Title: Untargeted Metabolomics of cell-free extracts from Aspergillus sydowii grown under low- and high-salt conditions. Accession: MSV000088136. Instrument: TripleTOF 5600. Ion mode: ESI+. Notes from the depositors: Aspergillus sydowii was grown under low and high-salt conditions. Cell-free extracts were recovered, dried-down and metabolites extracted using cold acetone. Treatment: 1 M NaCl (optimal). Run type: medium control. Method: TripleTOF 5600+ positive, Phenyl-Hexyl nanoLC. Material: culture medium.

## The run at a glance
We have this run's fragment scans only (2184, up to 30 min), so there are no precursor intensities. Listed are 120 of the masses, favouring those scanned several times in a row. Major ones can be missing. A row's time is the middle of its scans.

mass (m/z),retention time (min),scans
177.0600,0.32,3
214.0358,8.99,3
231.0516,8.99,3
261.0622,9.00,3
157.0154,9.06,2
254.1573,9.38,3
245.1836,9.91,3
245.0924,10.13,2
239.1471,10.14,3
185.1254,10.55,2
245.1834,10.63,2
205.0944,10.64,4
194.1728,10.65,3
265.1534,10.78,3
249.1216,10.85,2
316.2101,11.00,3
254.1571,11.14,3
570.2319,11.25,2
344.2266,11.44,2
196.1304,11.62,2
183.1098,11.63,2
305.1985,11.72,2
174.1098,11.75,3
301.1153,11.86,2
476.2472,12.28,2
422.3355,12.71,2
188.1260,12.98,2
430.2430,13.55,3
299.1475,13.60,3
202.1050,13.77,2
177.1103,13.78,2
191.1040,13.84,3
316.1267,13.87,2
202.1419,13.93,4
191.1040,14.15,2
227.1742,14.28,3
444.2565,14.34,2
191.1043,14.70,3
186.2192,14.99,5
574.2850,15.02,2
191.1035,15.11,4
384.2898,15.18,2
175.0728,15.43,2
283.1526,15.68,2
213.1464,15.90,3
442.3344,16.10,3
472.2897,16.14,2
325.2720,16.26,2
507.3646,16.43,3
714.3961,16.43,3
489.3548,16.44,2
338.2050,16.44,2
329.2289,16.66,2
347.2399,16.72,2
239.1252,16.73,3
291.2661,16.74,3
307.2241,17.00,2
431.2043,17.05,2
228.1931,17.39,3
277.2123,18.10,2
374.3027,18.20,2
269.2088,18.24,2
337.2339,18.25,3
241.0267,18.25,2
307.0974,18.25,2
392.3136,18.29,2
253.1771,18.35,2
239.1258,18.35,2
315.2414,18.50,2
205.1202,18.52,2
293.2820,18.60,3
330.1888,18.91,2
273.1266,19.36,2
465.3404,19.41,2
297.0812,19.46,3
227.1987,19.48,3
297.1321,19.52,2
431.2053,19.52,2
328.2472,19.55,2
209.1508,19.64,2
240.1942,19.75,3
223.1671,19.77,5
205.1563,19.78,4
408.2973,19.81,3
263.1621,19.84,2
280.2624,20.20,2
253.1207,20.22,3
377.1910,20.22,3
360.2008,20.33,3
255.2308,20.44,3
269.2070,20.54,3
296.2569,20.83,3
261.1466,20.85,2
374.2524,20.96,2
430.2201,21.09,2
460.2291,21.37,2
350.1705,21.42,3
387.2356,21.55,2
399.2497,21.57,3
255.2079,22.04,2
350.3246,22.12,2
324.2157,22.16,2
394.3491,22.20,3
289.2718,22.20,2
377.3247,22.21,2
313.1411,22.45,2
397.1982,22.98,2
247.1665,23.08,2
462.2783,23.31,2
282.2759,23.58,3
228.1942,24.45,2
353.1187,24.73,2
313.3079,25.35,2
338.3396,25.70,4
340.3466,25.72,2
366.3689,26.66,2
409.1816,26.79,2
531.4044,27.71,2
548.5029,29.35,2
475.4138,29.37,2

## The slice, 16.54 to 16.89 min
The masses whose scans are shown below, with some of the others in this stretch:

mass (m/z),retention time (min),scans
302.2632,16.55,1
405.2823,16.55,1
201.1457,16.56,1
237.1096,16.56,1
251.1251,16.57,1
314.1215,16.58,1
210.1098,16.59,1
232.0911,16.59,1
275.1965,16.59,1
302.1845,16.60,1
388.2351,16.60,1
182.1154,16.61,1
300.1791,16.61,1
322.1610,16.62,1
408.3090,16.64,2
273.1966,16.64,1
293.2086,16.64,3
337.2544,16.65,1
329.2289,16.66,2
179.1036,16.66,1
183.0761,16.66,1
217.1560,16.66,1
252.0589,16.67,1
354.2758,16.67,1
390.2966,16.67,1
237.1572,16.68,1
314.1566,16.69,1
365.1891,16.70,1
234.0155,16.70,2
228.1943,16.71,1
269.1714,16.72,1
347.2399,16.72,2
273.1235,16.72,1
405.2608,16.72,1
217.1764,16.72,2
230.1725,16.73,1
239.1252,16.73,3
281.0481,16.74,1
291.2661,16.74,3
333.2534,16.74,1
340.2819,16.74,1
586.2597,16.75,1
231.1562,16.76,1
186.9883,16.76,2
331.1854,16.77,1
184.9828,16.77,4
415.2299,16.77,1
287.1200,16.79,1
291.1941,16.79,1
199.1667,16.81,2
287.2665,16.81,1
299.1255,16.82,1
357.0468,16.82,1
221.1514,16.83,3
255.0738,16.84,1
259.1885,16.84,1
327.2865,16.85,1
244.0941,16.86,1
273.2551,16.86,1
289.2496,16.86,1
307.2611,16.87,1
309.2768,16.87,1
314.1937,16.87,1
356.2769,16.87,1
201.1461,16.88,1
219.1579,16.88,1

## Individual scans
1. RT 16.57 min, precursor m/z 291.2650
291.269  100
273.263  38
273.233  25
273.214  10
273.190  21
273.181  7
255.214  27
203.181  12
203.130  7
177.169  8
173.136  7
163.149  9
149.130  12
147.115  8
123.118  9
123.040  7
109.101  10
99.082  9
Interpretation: Best ion formula, uncertain: C20H35O+. This scan alone may not settle the call.

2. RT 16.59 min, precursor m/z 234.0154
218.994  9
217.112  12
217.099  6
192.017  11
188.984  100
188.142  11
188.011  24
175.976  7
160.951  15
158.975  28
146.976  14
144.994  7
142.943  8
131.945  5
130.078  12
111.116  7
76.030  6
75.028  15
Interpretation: Likely inorganic or metal-containing ion.

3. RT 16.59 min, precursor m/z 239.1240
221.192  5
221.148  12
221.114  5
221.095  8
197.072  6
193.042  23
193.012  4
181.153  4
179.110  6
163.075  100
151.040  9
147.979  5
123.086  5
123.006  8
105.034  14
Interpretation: Ion C13H19O4+, likely [M+H]+ of C13H18O4; structure open. This scan alone may not settle the call.
Possible structures for C13H18O4 [M+H]+ (probability):
  1-(1-hydroxypropan-2-yloxy)propan-2-yl benzoate, CC(CO)OCC(C)OC(=O)c1ccccc1 10%
  1-(2-hydroxypropoxy)propan-2-yl benzoate, CC(O)COCC(C)OC(=O)c1ccccc1 8%
  none of these 82%
Peak formulas, by exact mass:
  163.075 C10H11O2+ (C3H8O2 lost)
  151.040 C8H7O3+ (C5H12O lost)
  105.034 C7H5O+ (C6H14O3 lost)

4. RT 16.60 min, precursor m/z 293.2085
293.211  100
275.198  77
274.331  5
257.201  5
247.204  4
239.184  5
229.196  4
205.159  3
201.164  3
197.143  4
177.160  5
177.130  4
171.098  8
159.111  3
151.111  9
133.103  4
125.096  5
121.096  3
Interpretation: Ion C18H29O3+, likely [M+H]+ of C18H28O3; structure open.

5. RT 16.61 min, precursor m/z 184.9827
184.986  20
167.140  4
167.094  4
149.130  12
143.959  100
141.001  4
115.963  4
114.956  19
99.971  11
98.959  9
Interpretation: Likely inorganic or metal-containing ion.

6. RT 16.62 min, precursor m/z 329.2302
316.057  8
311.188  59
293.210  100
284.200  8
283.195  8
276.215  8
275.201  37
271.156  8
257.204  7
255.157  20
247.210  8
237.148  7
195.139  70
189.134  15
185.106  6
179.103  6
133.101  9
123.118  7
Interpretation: The ion is C18H33O5+.
Possible structures (probability):
  Phloionic acid, O=C(O)CCCCCCCC(O)C(O)CCCCCCCC(=O)O as [M+H-H2O]+ 20%
  O=C(O)CCCCCCCC1OC1CCCCCCCC(=O)O as [M+H]+ 4%
  none of these 76%
Peak formulas, by exact mass:
  293.210 C18H29O3+ (2 H2O lost)
  283.195 C16H27O4+ (C2H6O lost)
  275.201 C18H27O2+ (3 H2O lost)
  271.156 C14H23O5+ (C4H10 lost)
  255.157 C14H23O4+ (C4H10O lost)
  195.139 C12H19O2+ (C6H14O3 lost)
  133.101 C10H13+
  123.118 C9H15+

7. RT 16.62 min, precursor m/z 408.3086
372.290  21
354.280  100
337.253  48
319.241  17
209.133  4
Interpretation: Tentatively CC(CCC(N)=O)C1CCC2C3C(O)CC4CC(O)CCC4(C)C3CC(O)C12C (C24H41NO4, [M+H]+). Likely class: Steroids and steroid derivatives.
Possible structures for C24H41NO4 [M+H]+ (probability):
  CC(CCC(N)=O)C1CCC2C3C(O)CC4CC(O)CCC4(C)C3CC(O)C12C 56%
  CC(CCC(=O)O)C1CCC2C3C(O)CC4CC(N)CCC4(C)C3CC(O)C12C 6%
  none of these 38%
Peak formulas, by exact mass:
  372.290 C24H38NO2+ (2 H2O lost)
  354.280 C24H36NO+ (3 H2O lost)
  337.253 C24H33O+
  319.241 C24H31+
  209.133 C16H17+

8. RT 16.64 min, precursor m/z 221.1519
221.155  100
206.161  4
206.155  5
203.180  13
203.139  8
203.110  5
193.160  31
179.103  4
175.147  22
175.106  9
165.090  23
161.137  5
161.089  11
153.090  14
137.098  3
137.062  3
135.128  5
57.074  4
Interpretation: The ion is C14H21O2+. This scan alone may not settle the call.

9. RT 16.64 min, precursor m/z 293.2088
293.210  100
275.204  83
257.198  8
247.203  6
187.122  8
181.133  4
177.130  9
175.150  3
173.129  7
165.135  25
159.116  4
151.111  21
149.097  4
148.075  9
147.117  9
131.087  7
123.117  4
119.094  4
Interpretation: Ion C18H29O3+, likely [M+H]+ of C18H28O3; structure open.
Peak formulas, by exact mass:
  293.210 C18H29O3+ precursor
  275.204 C18H27O2+ (H2O lost)
  177.130 C12H17O+ (C6H12O2 lost)
  175.150 C13H19+ (C5H10O3 lost)
  159.116 C12H15+ (C6H14O3 lost)
  151.111 C10H15O+ (C8H14O2 lost)
  149.097 C10H13O+ (C8H16O2 lost)
  147.117 C11H15+ (C7H14O3 lost)
  131.087 C10H11+ (C8H18O3 lost)
  123.117 C9H15+ (C9H14O3 lost)

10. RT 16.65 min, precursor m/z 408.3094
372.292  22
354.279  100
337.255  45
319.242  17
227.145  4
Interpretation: Tentatively CC(CCC(N)=O)C1CCC2C3C(O)CC4CC(O)CCC4(C)C3CC(O)C12C (C24H41NO4, [M+H]+).
Possible structures for C24H41NO4 [M+H]+ (probability):
  CC(CCC(N)=O)C1CCC2C3C(O)CC4CC(O)CCC4(C)C3CC(O)C12C 56%
  CC(CCC(=O)O)C1CCC2C3C(O)CC4CC(N)CCC4(C)C3CC(O)C12C 6%
  none of these 38%
Peak formulas, by exact mass:
  372.292 C24H38NO2+ (2 H2O lost)
  354.279 C24H36NO+ (3 H2O lost)
  337.255 C24H33O+
  319.242 C24H31+

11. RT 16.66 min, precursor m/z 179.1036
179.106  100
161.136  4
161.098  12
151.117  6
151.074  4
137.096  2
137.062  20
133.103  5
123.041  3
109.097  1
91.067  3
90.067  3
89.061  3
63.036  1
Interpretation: Best ion formula, uncertain: C11H15O2+.
Peak formulas, by exact mass:
  179.106 C11H15O2+ precursor
  161.098 C11H13O+ (H2O lost)
  137.096 C9H13O+ (C2H2O lost)
  137.062 C8H9O2+ (C3H6 lost)
  133.103 C10H13+ (CH2O2 lost)

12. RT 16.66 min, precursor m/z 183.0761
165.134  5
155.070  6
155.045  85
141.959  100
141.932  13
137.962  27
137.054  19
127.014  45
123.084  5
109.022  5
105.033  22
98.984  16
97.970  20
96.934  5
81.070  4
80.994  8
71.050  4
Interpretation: Mass differences fit C2H4 to 155.045, C4H8 to 127.014.

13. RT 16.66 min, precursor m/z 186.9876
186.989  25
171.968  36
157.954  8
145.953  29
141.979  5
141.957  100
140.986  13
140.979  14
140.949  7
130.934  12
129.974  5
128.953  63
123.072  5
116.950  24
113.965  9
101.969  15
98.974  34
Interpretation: Likely inorganic or metal-containing ion.

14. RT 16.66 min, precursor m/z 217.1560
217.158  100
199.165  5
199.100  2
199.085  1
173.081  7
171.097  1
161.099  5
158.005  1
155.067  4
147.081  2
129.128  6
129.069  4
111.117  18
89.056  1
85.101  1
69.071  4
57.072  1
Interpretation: Small ions: 111.117 C8H15+, 85.101 C6H13+, 69.071 C5H9+.

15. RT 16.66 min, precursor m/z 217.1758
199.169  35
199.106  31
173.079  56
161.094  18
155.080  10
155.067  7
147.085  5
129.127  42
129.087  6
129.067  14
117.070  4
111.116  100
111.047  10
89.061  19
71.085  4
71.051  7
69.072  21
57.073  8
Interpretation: Ion C12H25O3+, likely [M+H]+ of C12H24O3; structure open.
Possible structures for C12H24O3 [M+H]+ (probability):
  CC(C)C(=O)OCC(C)(C)C(O)C(C)C 19%
  3-hydroxy-2,4,4-trimethylpentyl 2-methylpropanoate, CC(C)C(=O)OCC(C)C(O)C(C)(C)C 3%
  Propanoic acid, 2-methyl-, 2-ethyl-3-hydroxyhexyl ester, CCCC(O)C(CC)COC(=O)C(C)C 3%
  none of these 75%
Peak formulas, by exact mass:
  199.169 C12H23O2+ (H2O lost)
  129.127 C8H17O+ (C4H8O2 lost)
  111.116 C8H15+ (C4H10O3 lost)
  71.085 C5H11+ (C7H14O3 lost)
  71.051 C4H7O+ (C8H18O2 lost)

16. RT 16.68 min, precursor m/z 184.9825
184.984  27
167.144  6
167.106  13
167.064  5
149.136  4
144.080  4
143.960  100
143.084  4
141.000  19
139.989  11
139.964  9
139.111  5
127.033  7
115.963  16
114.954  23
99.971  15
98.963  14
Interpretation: Likely inorganic or metal-containing ion.

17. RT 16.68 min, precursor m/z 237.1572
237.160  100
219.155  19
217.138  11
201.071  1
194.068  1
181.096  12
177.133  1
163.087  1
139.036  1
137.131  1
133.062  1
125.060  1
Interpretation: Best ion formula, uncertain: C13H21N2O2+.

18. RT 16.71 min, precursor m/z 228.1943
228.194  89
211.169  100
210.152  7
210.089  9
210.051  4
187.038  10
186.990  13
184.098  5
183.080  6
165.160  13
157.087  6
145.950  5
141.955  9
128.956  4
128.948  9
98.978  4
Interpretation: The ion is C13H26NO2+.
Peak formulas, by exact mass:
  228.194 C13H26NO2+ precursor
  211.169 C13H23O2+ (NH3 lost)

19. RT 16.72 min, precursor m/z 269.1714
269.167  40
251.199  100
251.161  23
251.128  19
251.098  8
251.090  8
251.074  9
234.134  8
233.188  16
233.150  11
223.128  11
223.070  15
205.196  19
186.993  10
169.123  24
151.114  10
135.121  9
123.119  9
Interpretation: Best ion formula, uncertain: C15H25O4+. The call may need more than this one scan.

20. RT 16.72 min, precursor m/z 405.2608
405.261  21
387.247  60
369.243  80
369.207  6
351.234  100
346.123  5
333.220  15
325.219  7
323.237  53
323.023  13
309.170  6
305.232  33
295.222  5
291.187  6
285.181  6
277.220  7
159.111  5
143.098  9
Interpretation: Likely 3a-7,12-diketo-cholanic-acid, CC(CCC(=O)O)C1CCC2C3C(=O)CC4CC(O)CCC4(C)C3CC(=O)C12C or a close isomer (C24H36O5, [M+H]+). Likely class: Steroids and steroid derivatives.
Possible structures for C24H36O5 [M+H]+ (probability):
  3a-7,12-diketo-cholanic-acid, CC(CCC(=O)O)C1CCC2C3C(=O)CC4CC(O)CCC4(C)C3CC(=O)C12C 32%
  3alpha,11-Dihydroxy-12-oxo-5beta-chol-9(11)-en-24-oic Acid, CC(CCC(=O)O)C1CCC2C3CCC4CC(O)CCC4(C)C3=C(O)C(=O)C12C 7%
  none of these 61%
Peak formulas, by exact mass:
  405.261 C24H37O5+ precursor
  369.243 C24H33O3+ (2 H2O lost)
  351.234 C24H31O2+ (3 H2O lost)
  333.220 C24H29O+
  325.219 C22H29O2+
  323.237 C23H31O+
  309.170 C17H25O5+ (C7H12 lost)
  305.232 C16H33O5+ (C8H4 lost)
  277.220 C18H29O2+ (C6H8O3 lost)

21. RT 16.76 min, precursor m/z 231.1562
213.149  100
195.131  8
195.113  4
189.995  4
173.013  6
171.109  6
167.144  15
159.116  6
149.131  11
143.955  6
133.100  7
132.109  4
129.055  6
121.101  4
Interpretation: Best ion formula, uncertain: C12H23O4+. Another ion of the same compound would help confirm this.
Peak formulas, by exact mass:
  213.149 C12H21O3+ (H2O lost)
  167.144 C11H19O+ (CH2O2 + H2O lost)
  159.116 C12H15+
  129.055 C6H9O3+ (C6H14O lost)
  121.101 C9H13+

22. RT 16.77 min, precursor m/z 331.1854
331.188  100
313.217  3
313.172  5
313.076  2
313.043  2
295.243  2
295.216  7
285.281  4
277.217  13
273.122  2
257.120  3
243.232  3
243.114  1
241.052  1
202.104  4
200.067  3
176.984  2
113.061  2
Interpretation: The ion is C18H28NaO4+. Another ion of the same compound would help confirm this.

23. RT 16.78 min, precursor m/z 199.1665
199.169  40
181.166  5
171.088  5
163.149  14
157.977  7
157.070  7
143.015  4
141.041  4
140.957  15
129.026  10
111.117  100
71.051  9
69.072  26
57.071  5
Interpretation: The ion is C12H23O2+. This scan alone may not settle the call.
Peak formulas, by exact mass:
  199.169 C12H23O2+ precursor
  163.149 C12H19+ (2 H2O lost)
  111.117 C8H15+ (C4H8O2 lost)
  57.071 C4H9+ (C8H14O2 lost)

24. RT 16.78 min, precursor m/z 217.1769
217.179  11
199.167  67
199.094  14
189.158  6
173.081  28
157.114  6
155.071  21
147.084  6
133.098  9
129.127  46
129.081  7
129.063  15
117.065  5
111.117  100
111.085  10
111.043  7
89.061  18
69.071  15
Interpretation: Ion C12H25O3+, likely [M+H]+ of C12H24O3; structure open.
Possible structures for C12H24O3 [M+H]+ (probability):
  CC(C)C(=O)OCC(C)(C)C(O)C(C)C 19%
  3-hydroxy-2,4,4-trimethylpentyl 2-methylpropanoate, CC(C)C(=O)OCC(C)C(O)C(C)(C)C 3%
  Propanoic acid, 2-methyl-, 2-ethyl-3-hydroxyhexyl ester, CCCC(O)C(CC)COC(=O)C(C)C 3%
  none of these 75%
Peak formulas, by exact mass:
  217.179 C12H25O3+ precursor
  129.127 C8H17O+ (C4H8O2 lost)
  111.117 C8H15+ (C4H10O3 lost)
  69.071 C5H9+ (C7H16O3 lost)

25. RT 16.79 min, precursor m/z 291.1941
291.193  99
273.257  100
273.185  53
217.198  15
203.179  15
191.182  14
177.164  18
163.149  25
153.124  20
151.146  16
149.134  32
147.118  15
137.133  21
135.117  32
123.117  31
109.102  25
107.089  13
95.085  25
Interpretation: The ion is C18H27O3+.
Peak formulas, by exact mass:
  291.193 C18H27O3+ precursor
  273.185 C18H25O2+ (H2O lost)
  217.198 C16H25+ (C2H2O3 lost)
  203.179 C15H23+ (C3H4O3 lost)
  191.182 C14H23+ (C4H4O3 lost)
  177.164 C13H21+ (C5H6O3 lost)
  163.149 C12H19+ (C6H8O3 lost)
  149.134 C11H17+ (C7H10O3 lost)
  147.118 C11H15+ (C7H12O3 lost)
  137.133 C10H17+ (C8H10O3 lost)
  135.117 C10H15+ (C8H12O3 lost)
  123.117 C9H15+ (C9H12O3 lost)
  109.102 C8H13+ (C10H14O3 lost)
  95.085 C7H11+ (C11H16O3 lost)

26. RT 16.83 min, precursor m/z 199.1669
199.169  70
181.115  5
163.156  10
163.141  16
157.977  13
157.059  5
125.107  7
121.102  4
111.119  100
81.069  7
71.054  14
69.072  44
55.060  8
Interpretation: The ion is C12H23O2+.
Peak formulas, by exact mass:
  199.169 C12H23O2+ precursor
  121.102 C9H13+
  111.119 C8H15+ (C4H8O2 lost)
  81.069 C6H9+ (C6H14O2 lost)
  69.072 C5H9+ (C7H14O2 lost)

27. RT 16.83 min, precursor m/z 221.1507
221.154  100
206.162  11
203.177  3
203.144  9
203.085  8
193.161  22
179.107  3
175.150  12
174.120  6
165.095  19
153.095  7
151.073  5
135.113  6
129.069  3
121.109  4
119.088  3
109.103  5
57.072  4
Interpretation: The ion is C14H21O2+. This scan alone may not settle the call.

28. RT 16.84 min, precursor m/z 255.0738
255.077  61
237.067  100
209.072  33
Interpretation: Ion C14H11N2O3+, likely [M+H]+ of C14H10N2O3; structure open.
Possible structures for C14H10N2O3 [M+H]+ (probability):
  6-(hydroxymethyl)phenazine-1-carboxylic acid, O=C(O)c1cccc2nc3c(CO)cccc3nc12 23%
  none of these 77%
Peak formulas, by exact mass:
  255.077 C14H11N2O3+ precursor
  237.067 C14H9N2O2+ (H2O lost)
  209.072 C13H9N2O+ (CH2O2 lost)

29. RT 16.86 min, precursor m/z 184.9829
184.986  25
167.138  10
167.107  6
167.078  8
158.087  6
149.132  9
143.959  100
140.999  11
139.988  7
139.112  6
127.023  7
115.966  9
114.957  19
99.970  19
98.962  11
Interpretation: Likely inorganic or metal-containing ion.

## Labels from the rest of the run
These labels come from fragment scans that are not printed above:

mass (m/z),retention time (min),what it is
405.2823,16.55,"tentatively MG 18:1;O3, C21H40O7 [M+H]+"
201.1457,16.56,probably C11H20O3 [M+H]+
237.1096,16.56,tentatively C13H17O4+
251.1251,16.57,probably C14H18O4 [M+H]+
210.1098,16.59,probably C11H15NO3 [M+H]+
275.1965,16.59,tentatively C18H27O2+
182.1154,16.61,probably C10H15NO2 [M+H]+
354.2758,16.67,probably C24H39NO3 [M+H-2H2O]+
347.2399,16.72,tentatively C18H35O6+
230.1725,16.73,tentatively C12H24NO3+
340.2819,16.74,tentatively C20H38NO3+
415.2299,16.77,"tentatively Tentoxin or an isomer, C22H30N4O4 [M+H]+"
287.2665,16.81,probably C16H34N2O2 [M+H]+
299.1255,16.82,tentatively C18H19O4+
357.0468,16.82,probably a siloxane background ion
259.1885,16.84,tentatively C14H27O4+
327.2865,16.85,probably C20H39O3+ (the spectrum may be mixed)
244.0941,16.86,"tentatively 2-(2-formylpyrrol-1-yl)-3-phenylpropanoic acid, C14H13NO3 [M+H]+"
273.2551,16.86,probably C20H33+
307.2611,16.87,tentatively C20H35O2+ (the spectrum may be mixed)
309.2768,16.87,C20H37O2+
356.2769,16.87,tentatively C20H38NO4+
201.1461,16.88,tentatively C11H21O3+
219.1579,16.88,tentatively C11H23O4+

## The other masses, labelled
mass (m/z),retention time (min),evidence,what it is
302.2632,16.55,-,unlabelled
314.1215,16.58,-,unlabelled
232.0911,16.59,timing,probably [M+Na]+ of the molecule that gives 210.1098 (C11H15NO3)
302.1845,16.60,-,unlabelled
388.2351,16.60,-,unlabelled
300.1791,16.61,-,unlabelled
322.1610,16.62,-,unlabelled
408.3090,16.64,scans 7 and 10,"tentatively CC(CCC(N)=O)C1CCC2C3C(O)CC4CC(O)CCC4(C)C3CC(O)C12C, C24H41NO4 [M+H]+"
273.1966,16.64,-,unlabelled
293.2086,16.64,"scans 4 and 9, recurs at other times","probably C18H28O3 [M+H]+ (perhaps background, or a peak's tail)"
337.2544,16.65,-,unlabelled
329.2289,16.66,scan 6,C18H33O5+
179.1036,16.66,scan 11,tentatively C11H15O2+
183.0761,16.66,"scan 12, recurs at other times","unlabelled (perhaps background, or a peak's tail)"
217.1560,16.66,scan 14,unlabelled
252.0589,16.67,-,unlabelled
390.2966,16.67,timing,probably [M+H-H2O]+ of the molecule that gives 408.3090 (C24H41NO4)
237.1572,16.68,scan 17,tentatively C13H21N2O2+
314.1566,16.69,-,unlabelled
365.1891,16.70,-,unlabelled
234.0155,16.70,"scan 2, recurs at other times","probably an inorganic or metal-containing ion (perhaps background, or a peak's tail)"
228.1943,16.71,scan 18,C13H26NO2+
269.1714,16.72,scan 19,tentatively C15H25O4+
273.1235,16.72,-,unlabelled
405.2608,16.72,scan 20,"likely 3a-7,12-diketo-cholanic-acid or an isomer, C24H36O5 [M+H]+"
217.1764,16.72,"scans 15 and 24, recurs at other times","probably C12H24O3 [M+H]+ (perhaps background, or a peak's tail)"
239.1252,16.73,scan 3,probably C13H18O4 [M+H]+
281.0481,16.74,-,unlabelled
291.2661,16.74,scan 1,tentatively C20H35O+
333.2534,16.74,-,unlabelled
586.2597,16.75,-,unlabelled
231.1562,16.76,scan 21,tentatively C12H23O4+
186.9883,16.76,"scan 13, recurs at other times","probably an inorganic or metal-containing ion (perhaps background, or a peak's tail)"
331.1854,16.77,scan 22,probably C18H28NaO4+
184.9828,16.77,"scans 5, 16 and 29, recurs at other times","probably an inorganic or metal-containing ion (perhaps background, or a peak's tail)"
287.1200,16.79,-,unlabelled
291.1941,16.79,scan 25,C18H27O3+
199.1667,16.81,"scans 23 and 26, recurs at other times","probably C12H23O2+ (perhaps background, or a peak's tail)"
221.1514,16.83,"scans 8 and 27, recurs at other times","probably C14H21O2+ (perhaps background, or a peak's tail)"
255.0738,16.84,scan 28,probably C14H10N2O3 [M+H]+
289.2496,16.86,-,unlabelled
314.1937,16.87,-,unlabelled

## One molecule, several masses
- At 16.59 min, 2 masses probably come from one molecule, C11H15NO3: 210.1098 [M+H]+ and 232.0911 [M+Na]+.
- At 16.64 min, 2 masses probably come from one molecule, tentatively CC(CCC(N)=O)C1CCC2C3C(O)CC4CC(O)CCC4(C)C3CC(O)C12C (C24H41NO4): 408.3090 [M+H]+ and 390.2966 [M+H-H2O]+.